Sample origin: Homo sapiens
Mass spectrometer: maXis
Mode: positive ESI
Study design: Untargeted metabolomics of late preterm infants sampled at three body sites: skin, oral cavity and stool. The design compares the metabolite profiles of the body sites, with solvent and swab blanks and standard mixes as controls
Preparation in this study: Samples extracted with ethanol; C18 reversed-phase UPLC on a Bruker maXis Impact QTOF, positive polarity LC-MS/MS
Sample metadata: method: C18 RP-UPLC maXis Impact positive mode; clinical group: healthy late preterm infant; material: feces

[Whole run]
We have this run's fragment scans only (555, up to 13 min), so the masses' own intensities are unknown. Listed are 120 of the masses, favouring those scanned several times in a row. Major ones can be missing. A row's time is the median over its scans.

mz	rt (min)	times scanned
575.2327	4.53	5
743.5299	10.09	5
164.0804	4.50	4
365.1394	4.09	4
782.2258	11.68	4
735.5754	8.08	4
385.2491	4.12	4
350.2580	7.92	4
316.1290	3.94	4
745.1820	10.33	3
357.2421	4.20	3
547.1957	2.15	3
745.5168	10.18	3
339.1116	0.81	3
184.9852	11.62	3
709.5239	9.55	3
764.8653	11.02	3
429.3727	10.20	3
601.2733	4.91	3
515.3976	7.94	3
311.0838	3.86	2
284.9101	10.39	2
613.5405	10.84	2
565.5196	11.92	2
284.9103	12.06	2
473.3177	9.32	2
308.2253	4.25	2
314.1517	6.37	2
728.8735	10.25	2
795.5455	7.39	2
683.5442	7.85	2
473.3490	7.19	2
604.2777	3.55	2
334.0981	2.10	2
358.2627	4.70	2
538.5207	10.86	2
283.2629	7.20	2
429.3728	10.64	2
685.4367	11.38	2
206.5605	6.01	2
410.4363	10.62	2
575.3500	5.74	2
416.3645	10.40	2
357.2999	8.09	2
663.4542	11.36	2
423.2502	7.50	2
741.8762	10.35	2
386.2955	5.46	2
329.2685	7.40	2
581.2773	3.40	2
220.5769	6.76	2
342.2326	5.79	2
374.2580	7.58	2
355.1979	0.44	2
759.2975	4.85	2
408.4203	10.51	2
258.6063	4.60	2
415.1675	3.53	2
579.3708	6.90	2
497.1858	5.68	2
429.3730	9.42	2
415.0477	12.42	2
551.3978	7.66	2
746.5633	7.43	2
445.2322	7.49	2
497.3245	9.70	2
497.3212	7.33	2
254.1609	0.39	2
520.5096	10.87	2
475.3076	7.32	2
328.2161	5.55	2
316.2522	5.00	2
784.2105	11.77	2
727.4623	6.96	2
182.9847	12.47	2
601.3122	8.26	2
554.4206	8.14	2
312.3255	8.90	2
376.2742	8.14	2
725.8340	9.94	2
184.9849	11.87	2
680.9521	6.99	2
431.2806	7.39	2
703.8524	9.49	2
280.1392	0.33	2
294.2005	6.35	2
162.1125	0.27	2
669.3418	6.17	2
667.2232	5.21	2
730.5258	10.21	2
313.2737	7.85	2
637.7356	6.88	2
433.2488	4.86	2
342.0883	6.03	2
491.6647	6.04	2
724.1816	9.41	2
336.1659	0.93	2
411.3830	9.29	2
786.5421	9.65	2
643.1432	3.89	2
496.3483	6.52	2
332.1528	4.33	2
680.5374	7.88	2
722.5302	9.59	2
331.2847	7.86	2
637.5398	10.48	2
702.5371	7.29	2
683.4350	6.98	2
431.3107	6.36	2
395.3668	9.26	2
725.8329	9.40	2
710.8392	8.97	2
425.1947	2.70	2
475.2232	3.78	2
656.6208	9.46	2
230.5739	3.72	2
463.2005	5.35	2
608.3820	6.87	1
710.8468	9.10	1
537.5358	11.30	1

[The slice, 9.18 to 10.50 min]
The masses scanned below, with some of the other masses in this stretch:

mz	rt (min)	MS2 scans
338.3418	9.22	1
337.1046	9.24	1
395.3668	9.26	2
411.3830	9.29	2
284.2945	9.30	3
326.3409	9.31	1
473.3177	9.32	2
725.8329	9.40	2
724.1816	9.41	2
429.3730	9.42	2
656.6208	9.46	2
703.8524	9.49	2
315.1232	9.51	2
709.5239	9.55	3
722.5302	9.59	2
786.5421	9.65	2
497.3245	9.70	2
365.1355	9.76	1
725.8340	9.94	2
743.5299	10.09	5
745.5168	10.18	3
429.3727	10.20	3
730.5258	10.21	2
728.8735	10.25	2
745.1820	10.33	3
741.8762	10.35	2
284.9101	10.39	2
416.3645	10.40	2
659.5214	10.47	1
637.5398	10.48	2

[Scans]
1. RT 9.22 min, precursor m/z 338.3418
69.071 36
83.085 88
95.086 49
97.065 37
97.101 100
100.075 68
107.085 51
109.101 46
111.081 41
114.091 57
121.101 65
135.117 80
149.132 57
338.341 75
Ion C22H44NO+, likely [M+H]+ of C22H43NO; structure open. Estimated probability 0.97. Class: Fatty Acyls.
Assigned peaks:
  m/z 69.071 C5H9+
  m/z 83.085 C6H11+
  m/z 95.086 C7H11+
  m/z 97.065 C6H9O+
  m/z 97.101 C7H13+
  m/z 100.075 C5H10NO+
  m/z 107.085 C8H11+
  m/z 109.101 C8H13+
  m/z 111.081 C7H11O+
  m/z 114.091 C6H12NO+
  m/z 121.101 C9H13+
  m/z 135.117 C10H15+
  m/z 149.132 C11H17+
  m/z 338.341 C22H44NO+ precursor

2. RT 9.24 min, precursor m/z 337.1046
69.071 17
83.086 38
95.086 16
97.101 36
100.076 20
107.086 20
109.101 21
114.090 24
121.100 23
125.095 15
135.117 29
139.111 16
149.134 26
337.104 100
Tentative composition C18H18NaO5+. A better scan would help confirm this. Estimated probability 0.83.
Assigned peaks:
  m/z 69.071 C5H9+
  m/z 83.086 C6H11+
  m/z 95.086 C7H11+
  m/z 97.101 C7H13+
  m/z 107.086 C8H11+
  m/z 109.101 C8H13+
  m/z 121.100 C9H13+
  m/z 125.095 C8H13O+
  m/z 135.117 C10H15+
  m/z 337.104 C18H18NaO5+ precursor

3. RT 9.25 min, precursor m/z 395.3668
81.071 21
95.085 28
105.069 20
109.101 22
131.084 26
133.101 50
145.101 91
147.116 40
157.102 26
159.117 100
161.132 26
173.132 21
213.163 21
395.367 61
Tentative composition C29H47+. Estimated probability 0.88. Class: Steroids and steroid derivatives.
Structure candidates, most likely first:
  Ikshusterol, CCC(CCC(C)C1CCC2C3C(O)C=C4CC(O)CCC4(C)C3CCC12C)C(C)C as [M+H-2H2O]+: 19%
  Stigmast-4-ene-3,6-diol, CCC(CCC(C)C1CCC2C3CC(O)C4=CC(O)CCC4(C)C3CCC12C)C(C)C as [M+H-2H2O]+: 4%
  CCC(CCC(C)C1CCC2C3C=CC4=CC=CCC4(C)C3CCC12C)C(C)C as [M+H]+: 4%
  none of these: 73%
Assigned peaks:
  m/z 81.071 C6H9+
  m/z 95.085 C7H11+
  m/z 105.069 C8H9+
  m/z 109.101 C8H13+
  m/z 131.084 C10H11+
  m/z 133.101 C10H13+
  m/z 145.101 C11H13+
  m/z 147.116 C11H15+
  m/z 157.102 C12H13+
  m/z 159.117 C12H15+
  m/z 161.132 C12H17+
  m/z 173.132 C13H17+
  m/z 213.163 C16H21+
  m/z 395.367 C29H47+ precursor

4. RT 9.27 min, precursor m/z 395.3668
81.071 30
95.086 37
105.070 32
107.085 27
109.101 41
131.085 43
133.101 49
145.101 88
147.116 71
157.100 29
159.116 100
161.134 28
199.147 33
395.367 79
Tentative composition C29H47+. Estimated probability 0.88. Class: Steroids and steroid derivatives.
Structure candidates, most likely first:
  Ikshusterol, CCC(CCC(C)C1CCC2C3C(O)C=C4CC(O)CCC4(C)C3CCC12C)C(C)C as [M+H-2H2O]+: 19%
  Stigmast-4-ene-3,6-diol, CCC(CCC(C)C1CCC2C3CC(O)C4=CC(O)CCC4(C)C3CCC12C)C(C)C as [M+H-2H2O]+: 4%
  CCC(CCC(C)C1CCC2C3C=CC4=CC=CCC4(C)C3CCC12C)C(C)C as [M+H]+: 4%
  none of these: 73%
Assigned peaks:
  m/z 81.071 C6H9+
  m/z 95.086 C7H11+
  m/z 105.070 C8H9+
  m/z 107.085 C8H11+
  m/z 109.101 C8H13+
  m/z 131.085 C10H11+
  m/z 133.101 C10H13+
  m/z 145.101 C11H13+
  m/z 147.116 C11H15+
  m/z 157.100 C12H13+
  m/z 159.116 C12H15+
  m/z 199.147 C15H19+
  m/z 395.367 C29H47+ precursor

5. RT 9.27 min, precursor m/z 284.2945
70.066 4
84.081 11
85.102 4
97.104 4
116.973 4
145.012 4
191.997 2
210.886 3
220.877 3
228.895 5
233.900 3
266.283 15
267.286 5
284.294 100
Ion C18H38NO+, likely [M+H]+ of C18H37NO; structure open.

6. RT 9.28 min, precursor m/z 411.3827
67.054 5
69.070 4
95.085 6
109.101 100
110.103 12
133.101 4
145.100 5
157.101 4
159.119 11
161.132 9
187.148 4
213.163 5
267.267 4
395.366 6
Ion C26H51O3+, likely [M+H]+ of C26H50O3; structure open. A better scan would help confirm this. Estimated probability 0.88.
Assigned peaks:
  m/z 67.054 C5H7+
  m/z 69.070 C5H9+
  m/z 95.085 C7H11+
  m/z 109.101 C8H13+
  m/z 133.101 C10H13+
  m/z 145.100 C11H13+
  m/z 161.132 C12H17+

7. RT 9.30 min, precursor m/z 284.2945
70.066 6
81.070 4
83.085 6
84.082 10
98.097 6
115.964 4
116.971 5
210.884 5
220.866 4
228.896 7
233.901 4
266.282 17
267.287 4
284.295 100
Ion C18H38NO+, likely [M+H]+ of C18H37NO; structure open.

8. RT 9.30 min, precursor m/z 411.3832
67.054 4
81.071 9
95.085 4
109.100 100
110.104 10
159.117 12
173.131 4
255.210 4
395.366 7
Ion C26H51O3+, likely [M+H]+ of C26H50O3; structure open. A better scan would help confirm this. Estimated probability 0.88.
Assigned peaks:
  m/z 81.071 C6H9+
  m/z 109.100 C8H13+
  m/z 159.117 C12H15+

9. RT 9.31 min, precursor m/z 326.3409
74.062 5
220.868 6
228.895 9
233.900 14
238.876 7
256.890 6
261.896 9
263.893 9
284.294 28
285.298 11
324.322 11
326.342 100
The ion is C21H44NO+. A better scan would help confirm this.

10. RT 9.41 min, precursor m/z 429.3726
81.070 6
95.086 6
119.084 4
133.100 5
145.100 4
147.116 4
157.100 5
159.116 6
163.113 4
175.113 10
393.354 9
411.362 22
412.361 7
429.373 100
[M+H]+ of C29H48O2; a weak lead is CCC(CCC(C)C1CCC2C3C(=O)C=C4CC(O)CCC4(C)C3CCC12C)C(C)C or something close to it. Estimated probability 0.50. Class: Steroids and steroid derivatives.
Structure candidates for C29H48O2 [M+H]+, most likely first:
  CCC(CCC(C)C1CCC2C3C(=O)C=C4CC(O)CCC4(C)C3CCC12C)C(C)C: 24%
  6alpha-hydroxystigmast-4-en-3-one, CCC(CCC(C)C1CCC2C3CC(O)C4=CC(=O)CCC4(C)C3CCC12C)C(C)C: 10%
  CCC(CCC(C)C1CCC2C3C(C=O)=C4CC(O)CCC4(C)C3CCC12C)C(C)C: 5%
  none of these: 61%
Assigned peaks:
  m/z 81.070 C6H9+
  m/z 95.086 C7H11+
  m/z 119.084 C9H11+
  m/z 147.116 C11H15+
  m/z 159.116 C12H15+
  m/z 175.113 C12H15O+
  m/z 393.354 C29H45+ (loss of 2 H2O)
  m/z 411.362 C29H47O+ (loss of H2O)
  m/z 429.373 C29H49O2+ precursor

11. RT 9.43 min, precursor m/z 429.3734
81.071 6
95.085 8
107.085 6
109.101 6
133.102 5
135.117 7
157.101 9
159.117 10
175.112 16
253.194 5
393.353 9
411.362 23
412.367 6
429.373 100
[M+H]+ of C29H48O2; a weak lead is CCC(CCC(C)C1CCC2C3C(=O)C=C4CC(O)CCC4(C)C3CCC12C)C(C)C or something close to it. Estimated probability 0.51. Class: Steroids and steroid derivatives.
Structure candidates for C29H48O2 [M+H]+, most likely first:
  CCC(CCC(C)C1CCC2C3C(=O)C=C4CC(O)CCC4(C)C3CCC12C)C(C)C: 24%
  6alpha-hydroxystigmast-4-en-3-one, CCC(CCC(C)C1CCC2C3CC(O)C4=CC(=O)CCC4(C)C3CCC12C)C(C)C: 10%
  CCC(CCC(C)C1CCC2C3C(C=O)=C4CC(O)CCC4(C)C3CCC12C)C(C)C: 5%
  none of these: 61%
Assigned peaks:
  m/z 81.071 C6H9+
  m/z 95.085 C7H11+
  m/z 107.085 C8H11+
  m/z 109.101 C8H13+
  m/z 133.102 C10H13+
  m/z 135.117 C10H15+
  m/z 157.101 C12H13+
  m/z 159.117 C12H15+
  m/z 175.112 C12H15O+
  m/z 393.353 C29H45+ (loss of 2 H2O)
  m/z 411.362 C29H47O+ (loss of H2O)
  m/z 429.373 C29H49O2+ precursor

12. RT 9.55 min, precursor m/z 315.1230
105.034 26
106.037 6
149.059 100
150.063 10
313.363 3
[M+H]+ of C18H18O5; probably Diethylene glycol dibenzoate, O=C(OCCOCCOC(=O)c1ccccc1)c1ccccc1 or a near isomer. Estimated probability 0.89.
Structure candidates for C18H18O5 [M+H]+, most likely first:
  Diethylene glycol dibenzoate, O=C(OCCOCCOC(=O)c1ccccc1)c1ccccc1: 42%
  none of these: 58%
Assigned peaks:
  m/z 105.034 C7H5O+
  m/z 149.059 C9H9O2+

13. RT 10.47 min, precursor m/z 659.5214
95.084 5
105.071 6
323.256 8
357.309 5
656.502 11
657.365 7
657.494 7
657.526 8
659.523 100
The ion is C39H72NaO6+. This ion alone may not settle the call.

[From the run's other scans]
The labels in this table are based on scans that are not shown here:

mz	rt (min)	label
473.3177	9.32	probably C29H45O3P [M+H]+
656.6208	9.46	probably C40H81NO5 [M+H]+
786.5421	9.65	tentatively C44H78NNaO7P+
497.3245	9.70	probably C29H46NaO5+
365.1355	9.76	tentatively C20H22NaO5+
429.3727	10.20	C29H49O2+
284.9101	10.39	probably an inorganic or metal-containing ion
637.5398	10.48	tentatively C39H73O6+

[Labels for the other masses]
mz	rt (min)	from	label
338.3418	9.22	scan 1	probably C22H43NO [M+H]+
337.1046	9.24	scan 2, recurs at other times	tentatively C18H18NaO5+ (perhaps background, or a peak's tail)
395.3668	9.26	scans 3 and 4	tentatively C29H47+
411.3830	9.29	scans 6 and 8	probably C26H50O3 [M+H]+
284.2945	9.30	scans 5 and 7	probably C18H37NO [M+H]+
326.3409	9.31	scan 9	probably C21H44NO+
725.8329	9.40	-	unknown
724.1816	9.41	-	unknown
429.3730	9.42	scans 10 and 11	tentatively CCC(CCC(C)C1CCC2C3C(=O)C=C4CC(O)CCC4(C)C3CCC12C)C(C)C or an isomer, C29H48O2 [M+H]+
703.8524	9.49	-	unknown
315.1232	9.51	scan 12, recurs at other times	likely Diethylene glycol dibenzoate or an isomer, C18H18O5 [M+H]+, usually a lab contaminant (perhaps background, or a peak's tail)
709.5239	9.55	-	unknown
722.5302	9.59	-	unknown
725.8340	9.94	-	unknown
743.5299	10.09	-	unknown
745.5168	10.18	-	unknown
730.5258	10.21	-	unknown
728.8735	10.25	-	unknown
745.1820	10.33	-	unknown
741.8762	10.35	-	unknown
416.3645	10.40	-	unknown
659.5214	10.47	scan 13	probably C39H72NaO6+